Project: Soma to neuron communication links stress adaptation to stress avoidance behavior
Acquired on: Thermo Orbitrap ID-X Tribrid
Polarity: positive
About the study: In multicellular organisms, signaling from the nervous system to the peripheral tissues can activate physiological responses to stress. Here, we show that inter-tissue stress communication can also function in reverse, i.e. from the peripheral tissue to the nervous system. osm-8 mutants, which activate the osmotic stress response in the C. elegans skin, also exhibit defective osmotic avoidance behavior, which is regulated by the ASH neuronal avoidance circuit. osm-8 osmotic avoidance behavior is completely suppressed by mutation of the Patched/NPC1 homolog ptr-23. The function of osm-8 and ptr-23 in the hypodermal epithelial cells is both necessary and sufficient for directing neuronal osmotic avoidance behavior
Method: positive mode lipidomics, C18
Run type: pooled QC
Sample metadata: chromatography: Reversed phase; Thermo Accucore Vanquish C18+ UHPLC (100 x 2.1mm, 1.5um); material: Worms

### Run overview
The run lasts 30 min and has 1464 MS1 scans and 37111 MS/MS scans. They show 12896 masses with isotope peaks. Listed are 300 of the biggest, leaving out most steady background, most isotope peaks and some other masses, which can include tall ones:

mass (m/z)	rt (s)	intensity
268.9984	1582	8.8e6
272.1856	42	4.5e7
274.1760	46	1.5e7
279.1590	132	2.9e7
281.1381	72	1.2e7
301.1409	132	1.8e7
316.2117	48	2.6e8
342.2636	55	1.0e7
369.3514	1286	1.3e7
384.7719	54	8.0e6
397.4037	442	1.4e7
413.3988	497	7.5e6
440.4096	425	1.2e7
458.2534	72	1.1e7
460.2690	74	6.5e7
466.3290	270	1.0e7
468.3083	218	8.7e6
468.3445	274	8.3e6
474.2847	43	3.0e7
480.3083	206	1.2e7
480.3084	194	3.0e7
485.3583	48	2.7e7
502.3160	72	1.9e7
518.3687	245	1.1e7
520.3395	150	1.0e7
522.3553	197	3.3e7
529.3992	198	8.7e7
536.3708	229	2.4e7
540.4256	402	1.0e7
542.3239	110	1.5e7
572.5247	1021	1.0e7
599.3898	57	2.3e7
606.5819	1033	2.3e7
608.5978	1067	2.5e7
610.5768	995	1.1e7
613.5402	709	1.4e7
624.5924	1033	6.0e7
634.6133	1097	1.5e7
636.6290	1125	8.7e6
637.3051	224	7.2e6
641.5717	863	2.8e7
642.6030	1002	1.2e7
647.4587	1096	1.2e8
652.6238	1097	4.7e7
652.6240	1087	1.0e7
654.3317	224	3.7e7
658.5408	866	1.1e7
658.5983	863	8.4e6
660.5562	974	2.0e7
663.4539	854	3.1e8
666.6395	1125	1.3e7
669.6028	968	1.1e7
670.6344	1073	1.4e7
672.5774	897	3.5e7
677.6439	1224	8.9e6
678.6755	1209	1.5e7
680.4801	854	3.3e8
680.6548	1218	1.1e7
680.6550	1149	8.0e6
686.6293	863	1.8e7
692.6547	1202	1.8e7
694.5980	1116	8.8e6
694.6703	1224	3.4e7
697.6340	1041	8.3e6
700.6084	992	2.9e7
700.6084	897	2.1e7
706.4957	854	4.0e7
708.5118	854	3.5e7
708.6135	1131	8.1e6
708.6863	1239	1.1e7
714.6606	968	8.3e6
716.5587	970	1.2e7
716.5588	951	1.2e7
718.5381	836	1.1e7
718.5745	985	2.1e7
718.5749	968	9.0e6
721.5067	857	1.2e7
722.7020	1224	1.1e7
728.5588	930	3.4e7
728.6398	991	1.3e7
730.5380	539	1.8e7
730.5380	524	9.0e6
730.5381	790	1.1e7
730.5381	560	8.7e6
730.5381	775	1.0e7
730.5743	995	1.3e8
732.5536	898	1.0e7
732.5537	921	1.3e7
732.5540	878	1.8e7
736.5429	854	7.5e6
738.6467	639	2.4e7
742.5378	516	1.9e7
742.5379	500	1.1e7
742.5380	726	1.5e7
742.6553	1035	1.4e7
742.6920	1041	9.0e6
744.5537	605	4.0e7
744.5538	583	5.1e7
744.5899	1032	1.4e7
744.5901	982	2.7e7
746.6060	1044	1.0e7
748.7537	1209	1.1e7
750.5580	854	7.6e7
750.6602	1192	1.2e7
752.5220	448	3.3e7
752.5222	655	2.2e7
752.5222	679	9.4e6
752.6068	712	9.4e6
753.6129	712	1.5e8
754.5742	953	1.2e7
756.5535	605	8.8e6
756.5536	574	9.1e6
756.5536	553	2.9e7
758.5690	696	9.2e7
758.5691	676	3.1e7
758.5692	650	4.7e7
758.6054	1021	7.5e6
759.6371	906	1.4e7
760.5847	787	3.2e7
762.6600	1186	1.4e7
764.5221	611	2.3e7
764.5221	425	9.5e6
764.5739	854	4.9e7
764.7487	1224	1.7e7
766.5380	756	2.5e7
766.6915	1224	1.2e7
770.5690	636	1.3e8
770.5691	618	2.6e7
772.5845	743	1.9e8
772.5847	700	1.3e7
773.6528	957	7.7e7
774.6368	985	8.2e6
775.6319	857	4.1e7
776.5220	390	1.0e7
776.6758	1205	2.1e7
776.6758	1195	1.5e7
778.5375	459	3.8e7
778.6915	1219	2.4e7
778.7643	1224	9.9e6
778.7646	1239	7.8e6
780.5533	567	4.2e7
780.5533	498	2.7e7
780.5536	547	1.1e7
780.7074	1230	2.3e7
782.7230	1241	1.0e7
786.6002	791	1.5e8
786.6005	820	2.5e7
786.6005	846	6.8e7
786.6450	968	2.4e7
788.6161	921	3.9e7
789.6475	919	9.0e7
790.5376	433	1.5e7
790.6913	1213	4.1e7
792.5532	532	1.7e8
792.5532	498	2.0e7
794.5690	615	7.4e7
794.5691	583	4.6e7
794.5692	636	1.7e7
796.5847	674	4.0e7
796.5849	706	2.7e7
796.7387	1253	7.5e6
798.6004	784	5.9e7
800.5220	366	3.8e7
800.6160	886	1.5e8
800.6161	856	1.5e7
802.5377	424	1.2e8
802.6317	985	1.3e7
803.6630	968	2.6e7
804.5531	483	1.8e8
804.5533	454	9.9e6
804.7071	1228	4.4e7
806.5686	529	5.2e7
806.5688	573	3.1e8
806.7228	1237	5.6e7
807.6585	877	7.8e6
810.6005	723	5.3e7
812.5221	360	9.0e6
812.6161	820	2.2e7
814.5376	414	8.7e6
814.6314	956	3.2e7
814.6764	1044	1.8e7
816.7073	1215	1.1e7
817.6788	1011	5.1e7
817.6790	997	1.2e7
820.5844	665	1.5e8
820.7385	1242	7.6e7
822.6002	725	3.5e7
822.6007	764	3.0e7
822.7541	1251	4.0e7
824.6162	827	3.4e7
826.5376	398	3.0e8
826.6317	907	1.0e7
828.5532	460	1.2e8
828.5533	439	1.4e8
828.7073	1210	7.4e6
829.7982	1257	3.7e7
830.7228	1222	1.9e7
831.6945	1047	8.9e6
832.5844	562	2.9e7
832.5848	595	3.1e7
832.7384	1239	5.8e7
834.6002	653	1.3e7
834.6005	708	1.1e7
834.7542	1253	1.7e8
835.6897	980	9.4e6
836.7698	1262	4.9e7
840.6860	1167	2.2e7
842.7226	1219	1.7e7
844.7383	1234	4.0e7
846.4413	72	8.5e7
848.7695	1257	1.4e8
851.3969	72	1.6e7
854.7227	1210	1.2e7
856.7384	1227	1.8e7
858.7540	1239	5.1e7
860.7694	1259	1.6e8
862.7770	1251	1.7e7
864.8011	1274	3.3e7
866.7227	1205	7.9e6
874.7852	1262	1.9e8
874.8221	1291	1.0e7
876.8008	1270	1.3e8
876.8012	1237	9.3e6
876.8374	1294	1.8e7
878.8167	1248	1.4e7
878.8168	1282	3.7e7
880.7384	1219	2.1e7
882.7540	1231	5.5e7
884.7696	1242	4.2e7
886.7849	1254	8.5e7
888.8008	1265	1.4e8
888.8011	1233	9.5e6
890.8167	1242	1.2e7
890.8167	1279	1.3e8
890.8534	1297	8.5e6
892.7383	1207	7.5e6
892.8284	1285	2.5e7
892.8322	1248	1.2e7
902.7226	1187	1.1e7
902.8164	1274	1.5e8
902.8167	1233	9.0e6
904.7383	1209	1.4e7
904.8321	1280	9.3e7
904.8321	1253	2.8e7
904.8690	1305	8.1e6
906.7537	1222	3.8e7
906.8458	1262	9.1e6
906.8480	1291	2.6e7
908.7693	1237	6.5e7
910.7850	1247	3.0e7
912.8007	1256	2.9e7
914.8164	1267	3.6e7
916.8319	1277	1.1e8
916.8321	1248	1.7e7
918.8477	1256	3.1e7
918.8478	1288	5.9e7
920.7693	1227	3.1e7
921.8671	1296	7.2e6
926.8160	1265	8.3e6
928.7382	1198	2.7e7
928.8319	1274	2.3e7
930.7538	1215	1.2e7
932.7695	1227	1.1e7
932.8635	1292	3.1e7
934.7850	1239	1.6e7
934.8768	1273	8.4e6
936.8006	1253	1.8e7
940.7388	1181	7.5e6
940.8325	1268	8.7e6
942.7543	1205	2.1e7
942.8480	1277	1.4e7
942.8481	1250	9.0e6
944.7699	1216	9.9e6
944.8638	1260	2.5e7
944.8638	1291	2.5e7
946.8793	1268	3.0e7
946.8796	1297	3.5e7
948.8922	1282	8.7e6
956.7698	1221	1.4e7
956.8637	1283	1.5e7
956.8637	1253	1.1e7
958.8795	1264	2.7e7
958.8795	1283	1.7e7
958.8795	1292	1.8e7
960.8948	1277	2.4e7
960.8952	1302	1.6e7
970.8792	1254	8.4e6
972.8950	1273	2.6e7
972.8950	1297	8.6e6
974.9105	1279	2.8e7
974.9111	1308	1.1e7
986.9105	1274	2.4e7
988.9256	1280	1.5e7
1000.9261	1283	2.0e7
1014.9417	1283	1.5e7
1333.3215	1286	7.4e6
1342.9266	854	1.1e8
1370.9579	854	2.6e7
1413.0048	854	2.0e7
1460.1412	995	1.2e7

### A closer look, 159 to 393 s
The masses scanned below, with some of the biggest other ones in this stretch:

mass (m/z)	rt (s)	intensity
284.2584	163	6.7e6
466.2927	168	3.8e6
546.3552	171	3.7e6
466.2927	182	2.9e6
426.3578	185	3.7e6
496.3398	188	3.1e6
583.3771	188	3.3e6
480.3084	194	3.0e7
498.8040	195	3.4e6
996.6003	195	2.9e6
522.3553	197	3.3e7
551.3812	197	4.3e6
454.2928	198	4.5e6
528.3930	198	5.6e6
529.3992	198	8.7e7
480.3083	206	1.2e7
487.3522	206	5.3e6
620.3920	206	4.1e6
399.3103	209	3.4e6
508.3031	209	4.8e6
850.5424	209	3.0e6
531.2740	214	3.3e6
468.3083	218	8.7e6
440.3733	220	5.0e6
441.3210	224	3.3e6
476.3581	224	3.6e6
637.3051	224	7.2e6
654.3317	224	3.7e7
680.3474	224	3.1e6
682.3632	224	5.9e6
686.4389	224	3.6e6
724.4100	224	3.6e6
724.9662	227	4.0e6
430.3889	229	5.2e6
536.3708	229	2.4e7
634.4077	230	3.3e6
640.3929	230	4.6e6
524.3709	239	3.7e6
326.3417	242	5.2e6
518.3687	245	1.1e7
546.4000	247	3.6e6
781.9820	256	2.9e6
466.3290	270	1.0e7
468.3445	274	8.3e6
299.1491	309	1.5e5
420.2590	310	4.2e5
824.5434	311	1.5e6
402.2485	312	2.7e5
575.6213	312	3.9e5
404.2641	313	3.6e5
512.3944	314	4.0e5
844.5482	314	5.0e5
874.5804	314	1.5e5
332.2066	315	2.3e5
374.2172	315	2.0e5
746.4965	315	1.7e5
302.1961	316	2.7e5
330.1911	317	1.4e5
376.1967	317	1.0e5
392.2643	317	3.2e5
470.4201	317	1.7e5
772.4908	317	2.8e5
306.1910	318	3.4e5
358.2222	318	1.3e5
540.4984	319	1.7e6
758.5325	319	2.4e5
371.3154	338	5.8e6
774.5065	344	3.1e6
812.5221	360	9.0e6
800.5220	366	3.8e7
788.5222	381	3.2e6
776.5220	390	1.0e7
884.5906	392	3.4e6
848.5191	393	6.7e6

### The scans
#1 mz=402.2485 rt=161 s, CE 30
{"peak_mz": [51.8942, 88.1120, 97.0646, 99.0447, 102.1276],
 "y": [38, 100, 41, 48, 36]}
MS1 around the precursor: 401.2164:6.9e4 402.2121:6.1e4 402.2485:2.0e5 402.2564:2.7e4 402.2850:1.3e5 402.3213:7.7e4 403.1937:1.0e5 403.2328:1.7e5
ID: Tentative composition C20H36NO7+. A better scan would help confirm this. Confidence 0.80. The spectrum may be mixed.
Annotated peaks: 102.1276 C6H16N+ | 99.0447 C5H7O2+ | 97.0646 C6H9O+ | 88.1120 C5H14N+

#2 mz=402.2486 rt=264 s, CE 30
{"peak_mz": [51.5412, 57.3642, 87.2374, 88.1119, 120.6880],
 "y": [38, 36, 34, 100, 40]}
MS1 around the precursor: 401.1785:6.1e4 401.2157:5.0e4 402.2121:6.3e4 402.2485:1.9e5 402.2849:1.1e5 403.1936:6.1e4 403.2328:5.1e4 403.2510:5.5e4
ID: Tentative composition C20H36NO7+. A better scan would help confirm this. Much of the strong signal is not assigned to this ion. The spectrum may be mixed.

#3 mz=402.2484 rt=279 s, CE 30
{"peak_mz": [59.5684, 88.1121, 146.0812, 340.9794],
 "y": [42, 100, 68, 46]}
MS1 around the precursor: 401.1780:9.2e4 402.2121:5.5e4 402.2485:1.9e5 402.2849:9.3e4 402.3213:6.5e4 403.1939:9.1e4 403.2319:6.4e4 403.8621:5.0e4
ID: Tentative composition C20H36NO7+. Another ion of the same compound would help confirm this. Confidence 0.80. The spectrum may be mixed.
Annotated peaks: 146.0812 C6H12NO3+ | 88.1121 C5H14N+

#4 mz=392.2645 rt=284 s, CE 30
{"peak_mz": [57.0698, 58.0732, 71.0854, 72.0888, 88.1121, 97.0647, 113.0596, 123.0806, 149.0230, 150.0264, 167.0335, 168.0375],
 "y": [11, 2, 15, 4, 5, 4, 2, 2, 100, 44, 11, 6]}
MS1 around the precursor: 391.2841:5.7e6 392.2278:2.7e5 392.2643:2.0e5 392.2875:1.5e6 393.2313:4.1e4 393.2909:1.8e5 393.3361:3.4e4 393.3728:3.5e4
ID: Tentative composition C19H38NO7+. Another ion of the same compound would help confirm this. Confidence 0.72. The spectrum may be mixed.
Annotated peaks: 167.0335 C8H7O4+ | 149.0230 C8H5O3+ | 88.1121 C5H14N+ | 71.0854 C5H11+ | 57.0698 C4H9+

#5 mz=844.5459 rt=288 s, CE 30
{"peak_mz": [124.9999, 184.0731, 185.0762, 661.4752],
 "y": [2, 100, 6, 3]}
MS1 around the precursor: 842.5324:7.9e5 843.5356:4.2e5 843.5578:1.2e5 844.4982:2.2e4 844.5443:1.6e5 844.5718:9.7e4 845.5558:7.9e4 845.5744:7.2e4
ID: The ion is C46H80NNaO9P+. Another ion of the same compound would help confirm this. Confidence 0.95.

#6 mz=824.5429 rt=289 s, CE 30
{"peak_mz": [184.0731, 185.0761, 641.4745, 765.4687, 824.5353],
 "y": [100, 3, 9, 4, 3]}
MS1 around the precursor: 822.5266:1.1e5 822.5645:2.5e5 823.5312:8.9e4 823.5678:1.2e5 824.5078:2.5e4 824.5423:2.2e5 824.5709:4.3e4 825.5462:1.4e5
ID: The ion is C45H79NO10P+. Confidence 1.00.
Annotated peaks: 824.5353 precursor | 765.4687 C42H70O10P+ | 641.4745 C33H70O9P+ | 184.0731 C5H15NO4P+

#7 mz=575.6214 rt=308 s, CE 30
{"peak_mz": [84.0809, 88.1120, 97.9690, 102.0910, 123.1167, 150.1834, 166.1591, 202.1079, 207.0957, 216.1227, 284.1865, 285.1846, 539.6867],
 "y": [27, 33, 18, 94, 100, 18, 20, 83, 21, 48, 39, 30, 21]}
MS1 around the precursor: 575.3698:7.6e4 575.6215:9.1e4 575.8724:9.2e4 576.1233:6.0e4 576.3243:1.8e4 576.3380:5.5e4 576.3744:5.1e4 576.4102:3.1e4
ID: By mass alone: 166.1591 C11H20N+, 123.1167 C9H15+, 102.0910 C5H12NO+, 88.1120 C5H14N+, 84.0809 C5H10N+. Often a marker: 84.0809 (lysine or pipecolate immonium); isomers are possible. The spectrum may be mixed.

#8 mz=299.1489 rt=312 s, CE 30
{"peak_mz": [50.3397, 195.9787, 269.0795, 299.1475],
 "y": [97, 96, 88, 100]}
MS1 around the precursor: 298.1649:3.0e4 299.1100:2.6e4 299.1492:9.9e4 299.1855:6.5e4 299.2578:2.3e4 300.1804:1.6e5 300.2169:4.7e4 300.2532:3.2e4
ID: Tentative composition C15H23O6+. Another ion of the same compound would help confirm this. Much of the strong signal is not assigned to this ion. The spectrum may be mixed.

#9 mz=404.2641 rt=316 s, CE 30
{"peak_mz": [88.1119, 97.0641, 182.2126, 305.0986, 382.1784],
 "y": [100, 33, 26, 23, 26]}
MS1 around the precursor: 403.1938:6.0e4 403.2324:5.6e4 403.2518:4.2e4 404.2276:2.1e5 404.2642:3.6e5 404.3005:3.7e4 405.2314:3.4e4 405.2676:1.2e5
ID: Tentative composition C20H38NO7+. A better scan would help confirm this. Confidence 0.78.
Annotated peaks: 97.0641 C6H9O+ | 88.1119 C5H14N+

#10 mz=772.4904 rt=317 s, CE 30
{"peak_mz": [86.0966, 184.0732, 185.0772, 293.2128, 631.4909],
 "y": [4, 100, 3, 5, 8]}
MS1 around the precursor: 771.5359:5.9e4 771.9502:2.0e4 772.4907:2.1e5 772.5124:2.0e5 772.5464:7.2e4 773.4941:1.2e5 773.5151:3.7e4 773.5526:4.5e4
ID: Tentatively the lipid PC 36:9 (C44H70NO8P, [M+H]+). Confidence 0.61. The spectrum may be mixed.
Annotated peaks: 184.0732 C5H15NO4P+ | 86.0966 C5H12N+

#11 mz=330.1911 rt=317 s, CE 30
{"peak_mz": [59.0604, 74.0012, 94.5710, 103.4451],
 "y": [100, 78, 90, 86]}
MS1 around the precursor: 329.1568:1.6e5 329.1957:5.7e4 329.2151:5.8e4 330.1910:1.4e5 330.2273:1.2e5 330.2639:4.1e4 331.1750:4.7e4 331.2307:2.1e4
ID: Tentative composition C16H28NO6+. A better scan would help confirm this. Much of the strong signal is not assigned to this ion. The spectrum may be mixed.

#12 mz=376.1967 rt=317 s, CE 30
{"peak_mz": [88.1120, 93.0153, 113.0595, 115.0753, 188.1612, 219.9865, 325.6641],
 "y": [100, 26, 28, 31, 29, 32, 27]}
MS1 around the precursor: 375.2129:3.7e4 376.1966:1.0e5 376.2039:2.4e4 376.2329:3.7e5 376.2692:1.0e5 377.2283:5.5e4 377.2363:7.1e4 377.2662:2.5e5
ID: Tentative composition C17H30NO8+. The call may need more than this one scan. Confidence 0.71. The spectrum may be mixed.
Annotated peaks: 115.0753 C6H11O2+ | 113.0595 C6H9O2+

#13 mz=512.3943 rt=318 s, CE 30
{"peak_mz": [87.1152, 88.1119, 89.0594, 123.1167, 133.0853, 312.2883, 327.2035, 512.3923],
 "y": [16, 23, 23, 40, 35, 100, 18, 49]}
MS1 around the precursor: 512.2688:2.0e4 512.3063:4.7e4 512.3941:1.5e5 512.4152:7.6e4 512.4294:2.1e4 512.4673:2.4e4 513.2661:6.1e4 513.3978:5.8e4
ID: Ion C29H54NO6+, likely [M+H]+ of C29H53NO6; structure open. A better scan would help confirm this. Confidence 0.71. The spectrum may be mixed.
Annotated peaks: 512.3923 precursor | 327.2035 C17H29NO5+• | 312.2883 C19H38NO2+ | 123.1167 C9H15+ | 88.1119 C5H14N+
Possible structures for C29H53NO6 [M+H]+ (probability): 0.13 CCCCCCCCCCCCCC(=O)OCCN1C(C)(C)CC(OC(=O)CCC(=O)O)CC1(C)C (in silico) | 0.87 none of these

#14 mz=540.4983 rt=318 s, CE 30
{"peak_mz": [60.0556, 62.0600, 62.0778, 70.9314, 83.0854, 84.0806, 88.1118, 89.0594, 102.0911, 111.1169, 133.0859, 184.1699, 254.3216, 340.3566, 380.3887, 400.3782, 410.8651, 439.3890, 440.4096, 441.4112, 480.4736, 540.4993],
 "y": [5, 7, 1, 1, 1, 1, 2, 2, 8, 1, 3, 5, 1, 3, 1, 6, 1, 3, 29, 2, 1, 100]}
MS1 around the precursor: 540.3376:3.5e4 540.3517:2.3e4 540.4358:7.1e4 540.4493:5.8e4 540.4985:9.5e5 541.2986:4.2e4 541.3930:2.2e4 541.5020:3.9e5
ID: Tentative composition C33H66NO4+. Confidence 0.77.
Annotated peaks: 540.4993 precursor | 440.4096 C27H54NO3+ | 400.3782 C24H50NO3+ | 380.3887 C25H50NO+ | 340.3566 C22H46NO+ | 184.1699 C11H22NO+ | 111.1169 C8H15+ | 102.0911 C5H12NO+ | 88.1118 C5H14N+ | 83.0854 C6H11+ | 62.0600 C2H8NO+

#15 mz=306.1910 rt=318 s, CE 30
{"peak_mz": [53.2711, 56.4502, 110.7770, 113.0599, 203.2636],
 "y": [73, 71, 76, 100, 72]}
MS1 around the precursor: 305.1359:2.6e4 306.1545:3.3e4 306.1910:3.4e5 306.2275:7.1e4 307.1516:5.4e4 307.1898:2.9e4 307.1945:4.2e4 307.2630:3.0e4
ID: Tentative composition C14H28NO6+. A better scan would help confirm this. Much of the strong signal is not assigned to this ion.

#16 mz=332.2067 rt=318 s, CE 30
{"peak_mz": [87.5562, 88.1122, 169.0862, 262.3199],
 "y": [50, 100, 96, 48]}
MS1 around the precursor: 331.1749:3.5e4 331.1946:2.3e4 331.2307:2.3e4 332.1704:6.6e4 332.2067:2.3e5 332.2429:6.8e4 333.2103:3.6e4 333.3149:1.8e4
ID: Tentative composition C16H30NO6+. Confidence 0.86.
Annotated peaks: 169.0862 C9H13O3+ | 88.1122 C5H14N+

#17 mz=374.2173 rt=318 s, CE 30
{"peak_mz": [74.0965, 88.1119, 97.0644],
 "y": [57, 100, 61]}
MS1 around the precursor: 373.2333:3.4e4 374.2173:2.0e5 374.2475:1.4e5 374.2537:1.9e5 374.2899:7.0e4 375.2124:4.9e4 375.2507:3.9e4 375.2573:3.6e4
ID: Tentative composition C18H32NO7+. Confidence 0.70. The spectrum may be mixed.
Annotated peaks: 97.0644 C6H9O+ | 88.1119 C5H14N+ | 74.0965 C4H12N+

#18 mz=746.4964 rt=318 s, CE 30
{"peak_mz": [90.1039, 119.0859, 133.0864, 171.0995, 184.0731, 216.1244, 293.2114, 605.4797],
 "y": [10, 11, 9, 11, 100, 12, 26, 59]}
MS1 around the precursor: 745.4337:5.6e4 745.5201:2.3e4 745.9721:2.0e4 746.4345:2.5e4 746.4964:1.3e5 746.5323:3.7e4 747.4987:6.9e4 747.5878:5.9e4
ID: Tentative composition C39H73NO10P+. Confidence 0.80.
Annotated peaks: 293.2114 C18H29O3+ | 184.0731 C5H15NO4P+ | 119.0859 C9H11+

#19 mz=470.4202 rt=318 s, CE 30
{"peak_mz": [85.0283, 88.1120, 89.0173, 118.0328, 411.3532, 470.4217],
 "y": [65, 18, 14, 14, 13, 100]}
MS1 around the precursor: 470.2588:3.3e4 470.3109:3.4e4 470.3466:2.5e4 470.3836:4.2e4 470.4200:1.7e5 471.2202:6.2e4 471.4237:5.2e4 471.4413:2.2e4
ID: Ion C28H56NO4+, likely [M]+ of C28H56NO4; structure open. Confidence 0.70. The spectrum may be mixed.
Annotated peaks: 470.4217 precursor | 88.1120 C5H14N+ | 85.0283 C4H5O2+

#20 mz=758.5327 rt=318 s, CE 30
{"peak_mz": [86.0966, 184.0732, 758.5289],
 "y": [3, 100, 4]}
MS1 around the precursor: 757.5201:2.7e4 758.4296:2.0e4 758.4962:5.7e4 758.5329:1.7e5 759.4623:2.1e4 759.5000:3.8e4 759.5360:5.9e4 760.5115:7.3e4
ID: Tentative composition C41H77NO9P+.
Annotated peaks: 758.5289 precursor | 184.0732 C5H15NO4P+

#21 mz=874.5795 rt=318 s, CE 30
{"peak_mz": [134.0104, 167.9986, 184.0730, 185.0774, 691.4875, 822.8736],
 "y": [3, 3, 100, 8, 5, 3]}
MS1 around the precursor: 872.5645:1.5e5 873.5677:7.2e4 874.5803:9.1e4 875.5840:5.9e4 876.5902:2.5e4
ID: [M+H]+ of C46H84NO12P; a weak lead is CCCCCCCCC=CCCCCCCCC(=O)OCC(COP(=O)([O-])OCC[N+](C)(C)C)OC(=O)CCCCC(=O)CC1C(O)CC(O)C1C=CC(O)CCCCC or something close to it. Confidence 0.51.
Annotated peaks: 184.0730 C5H15NO4P+

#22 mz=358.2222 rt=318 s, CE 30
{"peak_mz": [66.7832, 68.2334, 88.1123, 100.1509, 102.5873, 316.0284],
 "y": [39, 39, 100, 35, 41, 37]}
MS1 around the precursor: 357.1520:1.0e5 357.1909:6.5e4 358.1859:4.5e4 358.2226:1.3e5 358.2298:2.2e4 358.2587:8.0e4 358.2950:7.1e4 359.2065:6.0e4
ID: Tentative composition C18H32NO6+. Another ion of the same compound would help confirm this. Much of the strong signal is not assigned to this ion. The spectrum may be mixed.

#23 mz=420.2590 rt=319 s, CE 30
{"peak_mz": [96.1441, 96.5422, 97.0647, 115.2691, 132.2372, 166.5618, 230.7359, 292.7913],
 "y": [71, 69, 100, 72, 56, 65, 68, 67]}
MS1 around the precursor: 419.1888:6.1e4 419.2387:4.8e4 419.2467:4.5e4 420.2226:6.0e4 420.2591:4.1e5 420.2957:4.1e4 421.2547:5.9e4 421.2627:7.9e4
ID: Tentative composition C20H38NO8+. A better scan would help confirm this. Much of the strong signal is not assigned to this ion.

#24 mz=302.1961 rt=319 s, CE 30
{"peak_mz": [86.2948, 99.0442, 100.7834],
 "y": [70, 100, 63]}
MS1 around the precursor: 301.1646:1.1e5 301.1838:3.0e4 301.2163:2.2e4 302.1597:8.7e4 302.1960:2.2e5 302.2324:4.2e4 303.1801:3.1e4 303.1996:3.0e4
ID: The ion is C15H28NO5+. A better scan would help confirm this. Much of the strong signal is not assigned to this ion.

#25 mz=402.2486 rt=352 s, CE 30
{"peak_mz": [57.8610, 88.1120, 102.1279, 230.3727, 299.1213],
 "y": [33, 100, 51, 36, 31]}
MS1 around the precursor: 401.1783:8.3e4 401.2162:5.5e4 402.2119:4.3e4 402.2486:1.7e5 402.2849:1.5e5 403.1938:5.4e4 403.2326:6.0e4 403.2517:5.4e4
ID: Tentative composition C20H36NO7+. A better scan would help confirm this. Confidence 0.71. The spectrum may be mixed.
Annotated peaks: 102.1279 C6H16N+ | 88.1120 C5H14N+

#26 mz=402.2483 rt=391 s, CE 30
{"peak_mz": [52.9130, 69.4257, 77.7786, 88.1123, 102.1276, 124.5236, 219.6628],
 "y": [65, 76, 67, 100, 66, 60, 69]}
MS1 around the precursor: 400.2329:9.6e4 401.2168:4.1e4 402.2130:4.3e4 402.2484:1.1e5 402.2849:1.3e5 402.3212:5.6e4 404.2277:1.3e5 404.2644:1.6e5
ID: Tentative composition C20H36NO7+. Another ion of the same compound would help confirm this. Much of the strong signal is not assigned to this ion. The spectrum may be mixed.

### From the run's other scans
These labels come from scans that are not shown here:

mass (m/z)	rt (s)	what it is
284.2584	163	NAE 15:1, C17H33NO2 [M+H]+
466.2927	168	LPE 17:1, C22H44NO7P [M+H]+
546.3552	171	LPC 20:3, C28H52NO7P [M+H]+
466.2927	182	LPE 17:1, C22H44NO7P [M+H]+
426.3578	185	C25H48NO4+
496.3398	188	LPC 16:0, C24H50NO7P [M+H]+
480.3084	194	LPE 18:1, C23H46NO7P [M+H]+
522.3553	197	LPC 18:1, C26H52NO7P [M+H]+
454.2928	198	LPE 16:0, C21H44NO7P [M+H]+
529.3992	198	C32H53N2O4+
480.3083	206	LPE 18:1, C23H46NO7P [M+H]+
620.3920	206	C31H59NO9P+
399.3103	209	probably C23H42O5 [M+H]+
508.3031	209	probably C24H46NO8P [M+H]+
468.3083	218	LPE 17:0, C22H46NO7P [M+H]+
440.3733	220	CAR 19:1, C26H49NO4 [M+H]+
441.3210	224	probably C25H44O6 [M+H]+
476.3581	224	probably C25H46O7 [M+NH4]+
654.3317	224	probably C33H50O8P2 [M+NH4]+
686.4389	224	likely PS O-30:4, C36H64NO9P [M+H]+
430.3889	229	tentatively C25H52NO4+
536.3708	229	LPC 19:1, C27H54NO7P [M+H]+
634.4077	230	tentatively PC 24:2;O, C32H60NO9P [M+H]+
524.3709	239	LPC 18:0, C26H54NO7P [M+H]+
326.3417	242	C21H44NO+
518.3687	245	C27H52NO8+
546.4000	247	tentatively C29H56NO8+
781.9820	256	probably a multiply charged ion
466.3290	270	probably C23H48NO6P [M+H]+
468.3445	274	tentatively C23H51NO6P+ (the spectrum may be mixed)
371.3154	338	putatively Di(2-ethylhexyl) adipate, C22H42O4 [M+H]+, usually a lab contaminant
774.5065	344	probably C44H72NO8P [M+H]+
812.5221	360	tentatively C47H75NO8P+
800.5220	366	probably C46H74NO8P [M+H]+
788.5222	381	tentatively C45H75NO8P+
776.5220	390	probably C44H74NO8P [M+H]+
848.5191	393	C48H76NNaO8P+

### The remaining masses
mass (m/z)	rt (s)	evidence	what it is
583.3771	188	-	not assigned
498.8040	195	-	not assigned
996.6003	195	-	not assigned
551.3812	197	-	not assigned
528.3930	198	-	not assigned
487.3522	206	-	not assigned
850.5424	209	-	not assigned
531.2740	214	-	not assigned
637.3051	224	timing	probably [M+H]+ of the molecule that gives 654.3317 (C33H50O8P2)
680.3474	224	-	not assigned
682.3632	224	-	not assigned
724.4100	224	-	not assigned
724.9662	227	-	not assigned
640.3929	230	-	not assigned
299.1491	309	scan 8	tentatively C15H23O6+ (the spectrum may be mixed)
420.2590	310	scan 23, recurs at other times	tentatively C20H38NO8+ (the spectrum may be mixed) (perhaps background, or a peak's tail)
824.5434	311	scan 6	C45H79NO10P+
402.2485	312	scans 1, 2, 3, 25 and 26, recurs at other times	tentatively C20H36NO7+ (the spectrum may be mixed) (perhaps background, or a peak's tail)
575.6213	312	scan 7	not assigned
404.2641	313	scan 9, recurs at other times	tentatively C20H38NO7+ (perhaps background, or a peak's tail)
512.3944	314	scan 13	probably C29H53NO6 [M+H]+ (the spectrum may be mixed)
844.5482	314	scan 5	probably C46H80NNaO9P+
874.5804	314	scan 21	tentatively CCCCCCCCC=CCCCCCCCC(=O)OCC(COP(=O)([O-])OCC[N+](C)(C)C)OC(=O)CCCCC(=O)CC1C(O)CC(O)C1C=CC(O)CCCCC or an isomer, C46H84NO12P [M+H]+
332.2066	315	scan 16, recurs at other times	tentatively C16H30NO6+ (perhaps background, or a peak's tail)
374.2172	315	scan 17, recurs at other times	tentatively C18H32NO7+ (the spectrum may be mixed) (perhaps background, or a peak's tail)
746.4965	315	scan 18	tentatively C39H73NO10P+
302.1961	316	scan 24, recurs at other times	probably C15H28NO5+ (the spectrum may be mixed) (perhaps background, or a peak's tail)
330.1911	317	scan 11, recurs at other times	tentatively C16H28NO6+ (the spectrum may be mixed) (perhaps background, or a peak's tail)
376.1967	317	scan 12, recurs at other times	tentatively C17H30NO8+ (the spectrum may be mixed) (perhaps background, or a peak's tail)
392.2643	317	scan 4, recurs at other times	tentatively C19H38NO7+ (the spectrum may be mixed) (perhaps background, or a peak's tail)
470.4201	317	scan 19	probably C28H56NO4 [M]+ (the spectrum may be mixed)
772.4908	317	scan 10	tentatively PC 36:9, C44H70NO8P [M+H]+ (the spectrum may be mixed)
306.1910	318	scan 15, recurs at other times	tentatively C14H28NO6+ (the spectrum may be mixed) (perhaps background, or a peak's tail)
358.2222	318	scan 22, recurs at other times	tentatively C18H32NO6+ (the spectrum may be mixed) (perhaps background, or a peak's tail)
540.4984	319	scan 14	tentatively C33H66NO4+
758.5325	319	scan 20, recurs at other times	tentatively C41H77NO9P+ (perhaps background, or a peak's tail)
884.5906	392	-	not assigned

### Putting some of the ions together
- At 224 s, 2 masses probably come from one molecule, C33H50O8P2: 654.3317 [M+NH4]+ and 637.3051 [M+H]+.